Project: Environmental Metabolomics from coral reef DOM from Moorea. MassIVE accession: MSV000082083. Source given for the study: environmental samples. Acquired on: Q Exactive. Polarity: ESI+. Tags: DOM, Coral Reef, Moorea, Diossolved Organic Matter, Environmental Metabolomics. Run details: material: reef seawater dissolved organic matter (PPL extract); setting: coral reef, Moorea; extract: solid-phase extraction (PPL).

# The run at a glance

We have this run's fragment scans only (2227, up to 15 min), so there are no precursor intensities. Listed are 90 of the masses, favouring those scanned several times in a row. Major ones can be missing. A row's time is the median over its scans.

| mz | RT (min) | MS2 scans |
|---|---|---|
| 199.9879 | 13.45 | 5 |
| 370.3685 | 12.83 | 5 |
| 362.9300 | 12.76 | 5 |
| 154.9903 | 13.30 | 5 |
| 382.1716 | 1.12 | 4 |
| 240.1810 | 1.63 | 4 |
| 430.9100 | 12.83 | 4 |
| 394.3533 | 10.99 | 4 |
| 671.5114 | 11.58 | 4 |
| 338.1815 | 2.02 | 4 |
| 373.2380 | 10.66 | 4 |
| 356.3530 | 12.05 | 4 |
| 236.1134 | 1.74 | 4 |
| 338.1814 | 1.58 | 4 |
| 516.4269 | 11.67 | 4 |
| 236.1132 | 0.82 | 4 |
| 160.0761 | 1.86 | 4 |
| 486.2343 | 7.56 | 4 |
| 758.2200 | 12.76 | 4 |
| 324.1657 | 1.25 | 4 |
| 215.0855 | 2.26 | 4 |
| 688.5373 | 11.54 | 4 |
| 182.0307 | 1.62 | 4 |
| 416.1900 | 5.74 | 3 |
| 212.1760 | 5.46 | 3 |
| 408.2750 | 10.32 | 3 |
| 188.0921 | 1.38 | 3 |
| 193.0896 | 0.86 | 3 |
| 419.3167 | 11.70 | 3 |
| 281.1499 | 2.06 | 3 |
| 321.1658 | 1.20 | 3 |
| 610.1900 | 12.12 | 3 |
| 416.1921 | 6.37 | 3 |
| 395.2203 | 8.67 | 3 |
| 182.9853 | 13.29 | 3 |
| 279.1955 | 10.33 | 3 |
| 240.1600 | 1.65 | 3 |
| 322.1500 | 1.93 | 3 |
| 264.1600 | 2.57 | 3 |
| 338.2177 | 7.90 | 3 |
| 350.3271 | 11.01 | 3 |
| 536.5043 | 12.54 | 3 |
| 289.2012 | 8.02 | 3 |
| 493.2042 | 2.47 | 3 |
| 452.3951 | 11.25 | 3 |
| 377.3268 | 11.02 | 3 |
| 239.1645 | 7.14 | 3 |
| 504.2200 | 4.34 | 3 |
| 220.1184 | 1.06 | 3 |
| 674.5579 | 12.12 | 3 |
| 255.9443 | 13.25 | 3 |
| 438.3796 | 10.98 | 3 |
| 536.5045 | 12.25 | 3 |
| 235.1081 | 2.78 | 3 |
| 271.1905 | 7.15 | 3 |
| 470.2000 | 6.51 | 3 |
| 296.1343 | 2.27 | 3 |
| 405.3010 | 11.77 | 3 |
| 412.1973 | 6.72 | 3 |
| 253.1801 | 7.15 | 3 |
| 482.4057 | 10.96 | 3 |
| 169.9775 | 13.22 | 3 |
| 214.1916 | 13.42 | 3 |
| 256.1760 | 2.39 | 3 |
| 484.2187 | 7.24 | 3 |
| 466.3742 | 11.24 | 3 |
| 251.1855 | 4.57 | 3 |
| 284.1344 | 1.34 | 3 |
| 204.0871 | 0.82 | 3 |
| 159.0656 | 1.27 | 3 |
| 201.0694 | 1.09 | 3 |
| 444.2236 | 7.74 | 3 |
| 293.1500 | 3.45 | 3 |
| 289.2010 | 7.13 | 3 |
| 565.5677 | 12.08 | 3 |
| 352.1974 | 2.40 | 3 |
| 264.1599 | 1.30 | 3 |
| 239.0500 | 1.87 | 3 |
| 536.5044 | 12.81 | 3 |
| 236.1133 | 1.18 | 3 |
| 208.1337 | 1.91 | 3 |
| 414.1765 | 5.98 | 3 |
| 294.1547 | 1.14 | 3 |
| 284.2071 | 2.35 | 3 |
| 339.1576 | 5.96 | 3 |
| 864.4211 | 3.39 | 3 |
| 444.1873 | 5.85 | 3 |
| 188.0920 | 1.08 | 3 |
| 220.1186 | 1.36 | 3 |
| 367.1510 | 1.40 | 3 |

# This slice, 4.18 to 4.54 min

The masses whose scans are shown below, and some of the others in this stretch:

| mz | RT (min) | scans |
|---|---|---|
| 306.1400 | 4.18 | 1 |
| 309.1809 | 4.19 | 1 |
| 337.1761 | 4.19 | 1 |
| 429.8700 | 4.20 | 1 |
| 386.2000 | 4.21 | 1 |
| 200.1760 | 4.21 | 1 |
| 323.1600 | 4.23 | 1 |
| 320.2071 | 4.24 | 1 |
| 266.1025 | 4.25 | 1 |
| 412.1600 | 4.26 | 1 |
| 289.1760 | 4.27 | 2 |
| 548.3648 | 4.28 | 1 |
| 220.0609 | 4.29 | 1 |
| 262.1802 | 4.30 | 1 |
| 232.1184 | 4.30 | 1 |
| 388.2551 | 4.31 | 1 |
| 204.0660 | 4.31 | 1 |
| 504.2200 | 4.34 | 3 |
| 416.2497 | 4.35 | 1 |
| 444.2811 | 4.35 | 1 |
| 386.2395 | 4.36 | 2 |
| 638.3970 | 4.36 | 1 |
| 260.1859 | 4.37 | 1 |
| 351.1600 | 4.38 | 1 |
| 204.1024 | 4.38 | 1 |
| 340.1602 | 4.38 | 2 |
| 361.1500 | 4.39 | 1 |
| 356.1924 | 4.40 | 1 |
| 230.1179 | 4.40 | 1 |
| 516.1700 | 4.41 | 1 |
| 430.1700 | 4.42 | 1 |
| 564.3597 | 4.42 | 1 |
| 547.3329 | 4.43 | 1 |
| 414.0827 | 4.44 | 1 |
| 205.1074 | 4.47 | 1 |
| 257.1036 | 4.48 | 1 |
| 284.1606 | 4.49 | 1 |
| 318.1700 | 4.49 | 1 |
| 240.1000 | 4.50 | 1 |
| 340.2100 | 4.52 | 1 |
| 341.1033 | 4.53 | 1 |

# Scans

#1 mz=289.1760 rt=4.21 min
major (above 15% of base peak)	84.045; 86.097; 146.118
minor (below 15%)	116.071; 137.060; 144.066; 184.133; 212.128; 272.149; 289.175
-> C13H25N2O5+; most likely C13H24N2O5 as [M+H]+. No structure assigned. Class: Carboxylic acids and derivatives.
Structure candidates for C13H24N2O5 [M+H]+, most likely first: COC(=O)C(N)CCC(=O)NC(CC(C)C)C(=O)OC (in silico), p=13% | something else, p=87%
Assigned peaks: 289.175 = precursor | 272.149 = C13H22NO5+ (loss of NH3) | 212.128 = C11H18NO3+ (loss of C2H7NO2) | 146.118 = C7H16NO2+ | 144.066 = C6H10NO3+ | 86.097 = C5H12N+ | 84.045 = C4H6NO+

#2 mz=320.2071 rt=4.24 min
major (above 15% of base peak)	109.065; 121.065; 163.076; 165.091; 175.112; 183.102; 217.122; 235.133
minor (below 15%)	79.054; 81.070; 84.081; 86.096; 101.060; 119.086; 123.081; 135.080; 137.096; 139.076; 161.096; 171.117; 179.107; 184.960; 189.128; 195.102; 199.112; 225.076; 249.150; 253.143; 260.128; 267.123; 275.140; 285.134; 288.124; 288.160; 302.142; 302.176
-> C15H30NO6+; most likely C15H26O6 as [M+NH4]+. No structure assigned.
Assigned peaks: 253.143 = C14H21O4+ | 235.133 = C14H19O3+ | 217.122 = C14H17O2+ | 189.128 = C13H17O+ | 175.112 = C12H15O+ | 171.117 = C13H15+ | 165.091 = C10H13O2+ | 163.076 = C10H11O2+ | 161.096 = C11H13O+ | 139.076 = C8H11O2+ | 137.096 = C9H13O+ | 135.080 = C9H11O+ | 123.081 = C8H11O+ | 121.065 = C8H9O+ | 119.086 = C9H11+ | 109.065 = C7H9O+ | 101.060 = C5H9O2+ | 81.070 = C6H9+ | 79.054 = C6H7+

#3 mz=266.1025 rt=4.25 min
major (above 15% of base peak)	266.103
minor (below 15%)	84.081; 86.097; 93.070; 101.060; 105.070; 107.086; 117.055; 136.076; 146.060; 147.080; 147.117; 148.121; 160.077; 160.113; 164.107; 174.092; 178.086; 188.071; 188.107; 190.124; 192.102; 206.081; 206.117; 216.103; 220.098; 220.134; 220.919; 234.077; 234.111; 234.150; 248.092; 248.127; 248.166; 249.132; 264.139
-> Ion formula C13H16NO5+; adduct and structure open.
Assigned peaks: 266.103 = precursor | 248.092 = C13H14NO4+ (loss of H2O) | 234.077 = C12H12NO4+ (loss of CH4O) | 220.098 = C12H14NO3+ (loss of CH2O2) | 206.081 = C11H12NO3+ (loss of C2H4O2) | 192.102 = C11H14NO2+ (loss of C2H2O3) | 188.107 = C12H14NO+ (loss of CH2O4) | 188.071 = C11H10NO2+ (loss of C2H6O3) | 178.086 = C10H12NO2+ (loss of C3H4O3) | 174.092 = C11H12NO+ (loss of C2H4O4) | 164.107 = C10H14NO+ | 160.113 = C11H14N+ | 160.077 = C10H10NO+ | 147.117 = C11H15+ | 147.080 = C10H11O+ | 146.060 = C9H8NO+ | 136.076 = C8H10NO+ | 117.055 = C5H9O3+ | 107.086 = C8H11+ | 105.070 = C8H9+ | 101.060 = C5H9O2+ | 93.070 = C7H9+ | 86.097 = C5H12N+ | 84.081 = C5H10N+

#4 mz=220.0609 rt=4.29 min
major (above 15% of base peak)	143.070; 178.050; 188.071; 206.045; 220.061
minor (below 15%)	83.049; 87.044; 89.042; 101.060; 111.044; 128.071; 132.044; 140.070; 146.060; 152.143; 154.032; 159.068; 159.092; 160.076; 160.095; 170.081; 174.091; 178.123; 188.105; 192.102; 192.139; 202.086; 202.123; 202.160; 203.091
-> C11H10NO4+; most likely C11H9NO4 as [M+H]+. No structure assigned.
Assigned peaks: 220.061 = precursor | 206.045 = C10H8NO4+ (loss of CH2) | 178.050 = C9H8NO3+ (loss of C2H2O)

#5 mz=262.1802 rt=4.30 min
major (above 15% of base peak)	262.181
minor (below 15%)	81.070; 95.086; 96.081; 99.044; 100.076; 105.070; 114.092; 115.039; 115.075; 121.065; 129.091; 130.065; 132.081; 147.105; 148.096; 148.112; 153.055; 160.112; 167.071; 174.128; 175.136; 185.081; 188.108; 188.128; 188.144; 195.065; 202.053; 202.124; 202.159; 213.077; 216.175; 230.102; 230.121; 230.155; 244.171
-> Ion formula C16H24NO2+; adduct and structure open.
Assigned peaks: 262.181 = precursor | 244.171 = C16H22NO+ (loss of H2O) | 230.155 = C15H20NO+ (loss of CH4O) | 216.175 = C15H22N+ (loss of CH2O2) | 202.159 = C14H20N+ (loss of C2H4O2) | 202.124 = C13H16NO+ (loss of C3H8O) | 188.144 = C13H18N+ (loss of C3H6O2) | 188.108 = C12H14NO+ (loss of C4H10O) | 175.136 = C12H17N+• | 174.128 = C12H16N+ (loss of C4H8O2) | 160.112 = C11H14N+ | 148.112 = C10H14N+ | 147.105 = C10H13N+• | 132.081 = C9H10N+ | 130.065 = C9H8N+ | 129.091 = C7H13O2+ | 121.065 = C8H9O+ | 115.075 = C6H11O2+ | 114.092 = C6H12NO+ | 105.070 = C8H9+ | 100.076 = C5H10NO+ | 99.044 = C5H7O2+ | 96.081 = C6H10N+ | 95.086 = C7H11+ | 81.070 = C6H9+

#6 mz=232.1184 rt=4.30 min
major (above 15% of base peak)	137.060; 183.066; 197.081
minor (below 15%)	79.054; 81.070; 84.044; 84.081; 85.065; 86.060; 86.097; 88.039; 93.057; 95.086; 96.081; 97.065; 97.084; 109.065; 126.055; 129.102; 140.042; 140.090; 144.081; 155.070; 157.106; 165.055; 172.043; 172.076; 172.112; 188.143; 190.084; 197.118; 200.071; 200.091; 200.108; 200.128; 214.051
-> C10H18NO5+; most likely C10H14O5 as [M+NH4]+. No structure assigned.
Assigned peaks: 197.081 = C10H13O4+ (loss of H2O + NH3) | 183.066 = C9H11O4+ | 137.060 = C8H9O2+ | 81.070 = C6H9+

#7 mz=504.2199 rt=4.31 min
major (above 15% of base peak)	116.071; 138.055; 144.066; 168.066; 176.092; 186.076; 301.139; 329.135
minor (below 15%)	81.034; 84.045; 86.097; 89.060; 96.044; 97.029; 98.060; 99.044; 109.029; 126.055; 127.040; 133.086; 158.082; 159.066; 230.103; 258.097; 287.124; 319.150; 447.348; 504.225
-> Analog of (anNAM)-Ae (CC(=O)NC1C2OCC(O2)C(O)C1OC(C)C(=O)NC(C)C(=O)NC(CCC(=O)O)C(=O)O); mass difference +28.0313, +C2H4. Likely C21H33N3O11, observed as [M+H]+. Treat the relationship as a lead only.
Assigned peaks: 504.225 = precursor | 329.135 = C14H21N2O7+ | 301.139 = C13H21N2O6+ | 258.097 = C11H16NO6+ | 230.103 = C10H16NO5+ | 186.076 = C8H12NO4+ | 176.092 = C7H14NO4+ | 168.066 = C8H10NO3+ | 158.082 = C7H12NO3+ | 144.066 = C6H10NO3+ | 138.055 = C7H8NO2+ | 126.055 = C6H8NO2+ | 116.071 = C5H10NO2+ | 98.060 = C5H8NO+

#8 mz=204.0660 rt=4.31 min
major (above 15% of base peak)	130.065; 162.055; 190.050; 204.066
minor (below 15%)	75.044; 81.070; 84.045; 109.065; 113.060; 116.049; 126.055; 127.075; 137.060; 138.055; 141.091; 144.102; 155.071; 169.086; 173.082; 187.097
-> C11H10NO3+; most likely C11H9NO3 as [M+H]+. No structure assigned.
Structure candidates for C11H9NO3 [M+H]+, most likely first: methyl 4-oxo-1H-quinoline-2-carboxylate, COC(=O)c1cc(=O)c2ccccc2[nH]1, p=25% | something else, p=75%
Assigned peaks: 204.066 = precursor | 190.050 = C10H8NO3+ (loss of CH2) | 162.055 = C9H8NO2+ (loss of C2H2O) | 137.060 = C8H9O2+ (loss of C3HNO) | 130.065 = C9H8N+ (loss of C2H2O3)

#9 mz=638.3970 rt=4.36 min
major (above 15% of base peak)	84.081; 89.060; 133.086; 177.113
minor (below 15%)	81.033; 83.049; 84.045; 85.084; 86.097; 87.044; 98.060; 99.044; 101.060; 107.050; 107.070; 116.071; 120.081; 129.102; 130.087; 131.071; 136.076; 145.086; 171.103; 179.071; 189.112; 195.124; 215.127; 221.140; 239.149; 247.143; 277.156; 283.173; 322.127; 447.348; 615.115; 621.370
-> C27H60NO15+; most likely C27H56O15 as [M+NH4]+. No structure assigned. Class: Glycerolipids.
Structure candidates for C27H56O15 [M+NH4]+, most likely first: OCCOCCOCCOCCOCCOCCOCCOCCOCCOCCOCCOCOCCOCCO, p=11% | OCCOCCOCCOCCOCCOCCOCC(O)COCCOCCOCCOCCOCCOCCO (in silico), p=10% | something else, p=79%
Assigned peaks: 621.370 = C27H57O15+ (loss of NH3) | 239.149 = C10H23O6+ | 177.113 = C8H17O4+ | 145.086 = C7H13O3+ | 133.086 = C6H13O3+ | 131.071 = C6H11O3+ | 101.060 = C5H9O2+ | 99.044 = C5H7O2+ | 89.060 = C4H9O2+ | 87.044 = C4H7O2+

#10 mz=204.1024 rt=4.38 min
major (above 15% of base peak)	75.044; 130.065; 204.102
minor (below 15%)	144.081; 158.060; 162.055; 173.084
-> Ion formula C12H14NO2+; adduct and structure open.
Assigned peaks: 204.102 = precursor | 130.065 = C9H8N+ (loss of C3H6O2) | 75.044 = C3H7O2+

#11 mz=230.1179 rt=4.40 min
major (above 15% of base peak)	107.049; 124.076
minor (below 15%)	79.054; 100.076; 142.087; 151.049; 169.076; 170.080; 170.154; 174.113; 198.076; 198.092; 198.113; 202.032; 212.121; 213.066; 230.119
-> Ion formula C14H16NO2+; adduct and structure open.
Assigned peaks: 230.119 = precursor | 142.087 = C7H12NO2+ (loss of C7H4) | 124.076 = C7H10NO+ | 107.049 = C7H7O+

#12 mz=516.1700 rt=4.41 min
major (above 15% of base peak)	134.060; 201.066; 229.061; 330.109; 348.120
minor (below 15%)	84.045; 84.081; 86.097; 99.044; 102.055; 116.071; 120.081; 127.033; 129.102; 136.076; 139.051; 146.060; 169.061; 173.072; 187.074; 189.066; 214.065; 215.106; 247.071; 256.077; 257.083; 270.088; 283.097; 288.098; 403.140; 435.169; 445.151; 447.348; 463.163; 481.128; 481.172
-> Fragments with one fitting formula: 169.061 C7H9N2O3+, 86.097 C5H12N+. No formula scored well. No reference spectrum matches.

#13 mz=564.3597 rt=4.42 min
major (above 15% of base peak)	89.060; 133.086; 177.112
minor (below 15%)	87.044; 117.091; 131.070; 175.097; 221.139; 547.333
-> dodecaethylene glycol, C24H50O13, [M+NH4]+, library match (level 2). SMILES OCCOCCOCCOCCOCCOCCOCCOCCOCCOCCOCCOCCO. Class: Organic oxygen compounds / Organooxygen compounds.
Assigned peaks: 547.333 = C24H51O13+ (loss of NH3) | 221.139 = C10H21O5+ (piece *CCOCCOCCOCCOCCO) | 177.112 = C8H17O4+ (piece *CCOCCOCCOCCO) | 175.097 = C8H15O4+ | 133.086 = C6H13O3+ (piece *CCOCCOCCO) | 131.070 = C6H11O3+ | 117.091 = C6H13O2+ | 89.060 = C4H9O2+ (piece *CCOCCO) | 87.044 = C4H7O2+

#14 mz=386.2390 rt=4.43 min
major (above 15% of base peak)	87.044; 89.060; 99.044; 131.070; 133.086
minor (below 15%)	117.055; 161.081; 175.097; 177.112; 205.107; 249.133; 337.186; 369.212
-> C16H36NO9+; most likely C16H32O9 as [M+NH4]+. No structure assigned.
Structure candidates for C16H32O9 [M+NH4]+, most likely first: COC(=O)CCOCCOCCOCCOCCOCCOCCO, p=27% | something else, p=73%
Assigned peaks: 369.212 = C16H33O9+ (loss of NH3) | 175.097 = C8H15O4+ | 161.081 = C7H13O4+ | 133.086 = C6H13O3+ | 131.070 = C6H11O3+ | 117.055 = C5H9O3+ | 99.044 = C5H7O2+ | 89.060 = C4H9O2+ | 87.044 = C4H7O2+

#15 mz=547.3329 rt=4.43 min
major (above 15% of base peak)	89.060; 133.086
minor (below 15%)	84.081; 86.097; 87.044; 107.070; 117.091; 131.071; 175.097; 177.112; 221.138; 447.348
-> Comes out with scan 13, and the two masses fit one molecule, C24H50O13, as [M+NH4]+ there and [M+H]+ here. Likely dodecaethylene glycol, OCCOCCOCCOCCOCCOCCOCCOCCOCCOCCOCCOCCO (C24H50O13, [M+H]+). Class: Organooxygen compounds.
Structure candidates for C24H50O13 [M+H]+, most likely first: dodecaethylene glycol, OCCOCCOCCOCCOCCOCCOCCOCCOCCOCCOCCOCCO, p=84% | something else, p=16%
Assigned peaks: 177.112 = C8H17O4+ (piece *CCOCCOCCOCCO) | 133.086 = C6H13O3+ (piece *CCOCCOCCO) | 89.060 = C4H9O2+ (piece *CCOCCO) | 87.044 = C4H7O2+

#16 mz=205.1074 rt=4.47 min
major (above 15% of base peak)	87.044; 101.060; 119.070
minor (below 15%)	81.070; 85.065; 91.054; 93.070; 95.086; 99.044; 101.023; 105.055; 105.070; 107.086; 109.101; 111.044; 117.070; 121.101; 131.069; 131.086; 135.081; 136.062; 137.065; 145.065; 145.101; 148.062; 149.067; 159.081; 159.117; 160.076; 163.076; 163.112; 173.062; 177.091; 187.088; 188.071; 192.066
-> C9H17O5+; most likely C9H16O5 as [M+H]+. No structure assigned.
Assigned peaks: 119.070 = C5H11O3+ (loss of C4H6O2) | 105.055 = C4H9O3+ | 101.060 = C5H9O2+ | 87.044 = C4H7O2+

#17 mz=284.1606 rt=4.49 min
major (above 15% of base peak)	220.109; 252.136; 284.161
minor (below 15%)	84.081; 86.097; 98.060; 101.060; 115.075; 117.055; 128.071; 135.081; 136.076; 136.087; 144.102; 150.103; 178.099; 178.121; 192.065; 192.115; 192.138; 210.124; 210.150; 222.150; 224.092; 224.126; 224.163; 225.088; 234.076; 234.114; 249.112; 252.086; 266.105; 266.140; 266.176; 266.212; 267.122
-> Fragments with one fitting formula: 150.103 C8H12N3+, 144.102 C7H14NO2+, 136.087 C7H10N3+, 136.076 C8H10NO+, 135.081 C9H11O+, 128.071 C6H10NO2+, 117.055 C5H9O3+, 115.075 C6H11O2+, 101.060 C5H9O2+, 98.060 C5H8NO+, 86.097 C5H12N+, 84.081 C5H10N+. Possible markers: 84.081 (lysine or pipecolate immonium). No formula scored well. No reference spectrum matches.

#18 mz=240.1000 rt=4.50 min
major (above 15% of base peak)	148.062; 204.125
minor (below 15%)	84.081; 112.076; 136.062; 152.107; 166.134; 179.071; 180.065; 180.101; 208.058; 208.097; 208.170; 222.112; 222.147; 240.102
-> Ion formula probably C10H19KNO3+. This ion alone may not settle the call. Much of the strong signal is not assigned to this ion.

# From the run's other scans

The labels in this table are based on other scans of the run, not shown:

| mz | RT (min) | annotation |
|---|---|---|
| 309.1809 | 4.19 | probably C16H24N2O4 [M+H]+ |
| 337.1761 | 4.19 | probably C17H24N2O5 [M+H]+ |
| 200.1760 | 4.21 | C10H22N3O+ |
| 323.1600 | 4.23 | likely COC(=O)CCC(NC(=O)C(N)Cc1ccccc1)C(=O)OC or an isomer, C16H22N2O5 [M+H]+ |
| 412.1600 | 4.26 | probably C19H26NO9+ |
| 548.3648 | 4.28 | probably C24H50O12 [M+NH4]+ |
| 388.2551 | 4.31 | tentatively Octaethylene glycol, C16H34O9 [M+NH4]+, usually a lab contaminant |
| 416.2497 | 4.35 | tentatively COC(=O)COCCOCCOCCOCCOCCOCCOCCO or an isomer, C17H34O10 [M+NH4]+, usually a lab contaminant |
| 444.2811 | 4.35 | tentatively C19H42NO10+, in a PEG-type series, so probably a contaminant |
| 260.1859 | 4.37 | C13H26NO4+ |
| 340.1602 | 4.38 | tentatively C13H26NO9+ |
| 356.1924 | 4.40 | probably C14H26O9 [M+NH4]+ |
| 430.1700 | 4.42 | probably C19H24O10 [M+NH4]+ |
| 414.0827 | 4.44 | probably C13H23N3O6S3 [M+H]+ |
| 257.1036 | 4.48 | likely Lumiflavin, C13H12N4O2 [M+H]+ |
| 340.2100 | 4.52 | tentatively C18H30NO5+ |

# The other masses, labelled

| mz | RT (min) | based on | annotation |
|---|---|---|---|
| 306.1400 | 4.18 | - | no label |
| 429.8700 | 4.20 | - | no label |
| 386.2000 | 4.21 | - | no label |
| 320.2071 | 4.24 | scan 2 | probably C15H26O6 [M+NH4]+ |
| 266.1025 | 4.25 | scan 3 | C13H16NO5+ |
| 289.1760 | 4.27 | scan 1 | probably C13H24N2O5 [M+H]+ |
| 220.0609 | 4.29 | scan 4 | probably C11H9NO4 [M+H]+ |
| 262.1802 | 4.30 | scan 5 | C16H24NO2+ |
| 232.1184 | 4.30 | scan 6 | probably C10H14O5 [M+NH4]+ |
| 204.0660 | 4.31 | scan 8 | probably C11H9NO3 [M+H]+ |
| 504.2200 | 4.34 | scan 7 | probably C21H33N3O11 [M+H]+ |
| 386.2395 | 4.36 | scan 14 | probably C16H32O9 [M+NH4]+, in a PEG-type series, so probably a contaminant |
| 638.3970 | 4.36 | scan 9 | probably C27H56O15 [M+NH4]+ |
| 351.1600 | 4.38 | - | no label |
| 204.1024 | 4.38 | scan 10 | C12H14NO2+ |
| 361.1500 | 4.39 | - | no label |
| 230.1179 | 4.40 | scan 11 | C14H16NO2+ |
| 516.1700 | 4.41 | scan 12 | no label |
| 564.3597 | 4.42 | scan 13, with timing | probably [M+NH4]+ of the molecule that gives 547.3329 (likely dodecaethylene glycol), usually a lab contaminant |
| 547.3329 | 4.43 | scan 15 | likely dodecaethylene glycol, C24H50O13 [M+H]+, usually a lab contaminant |
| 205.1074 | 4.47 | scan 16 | probably C9H16O5 [M+H]+ |
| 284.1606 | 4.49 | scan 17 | no label |
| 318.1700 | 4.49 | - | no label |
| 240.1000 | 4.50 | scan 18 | tentatively C10H19KNO3+ (the spectrum may be mixed) |
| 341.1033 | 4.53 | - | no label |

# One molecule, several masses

- At 4.43 min, 2 masses probably come from one molecule, likely dodecaethylene glycol (C24H50O13), usually a lab contaminant: 547.3329 [M+H]+ and 564.3597 [M+NH4]+.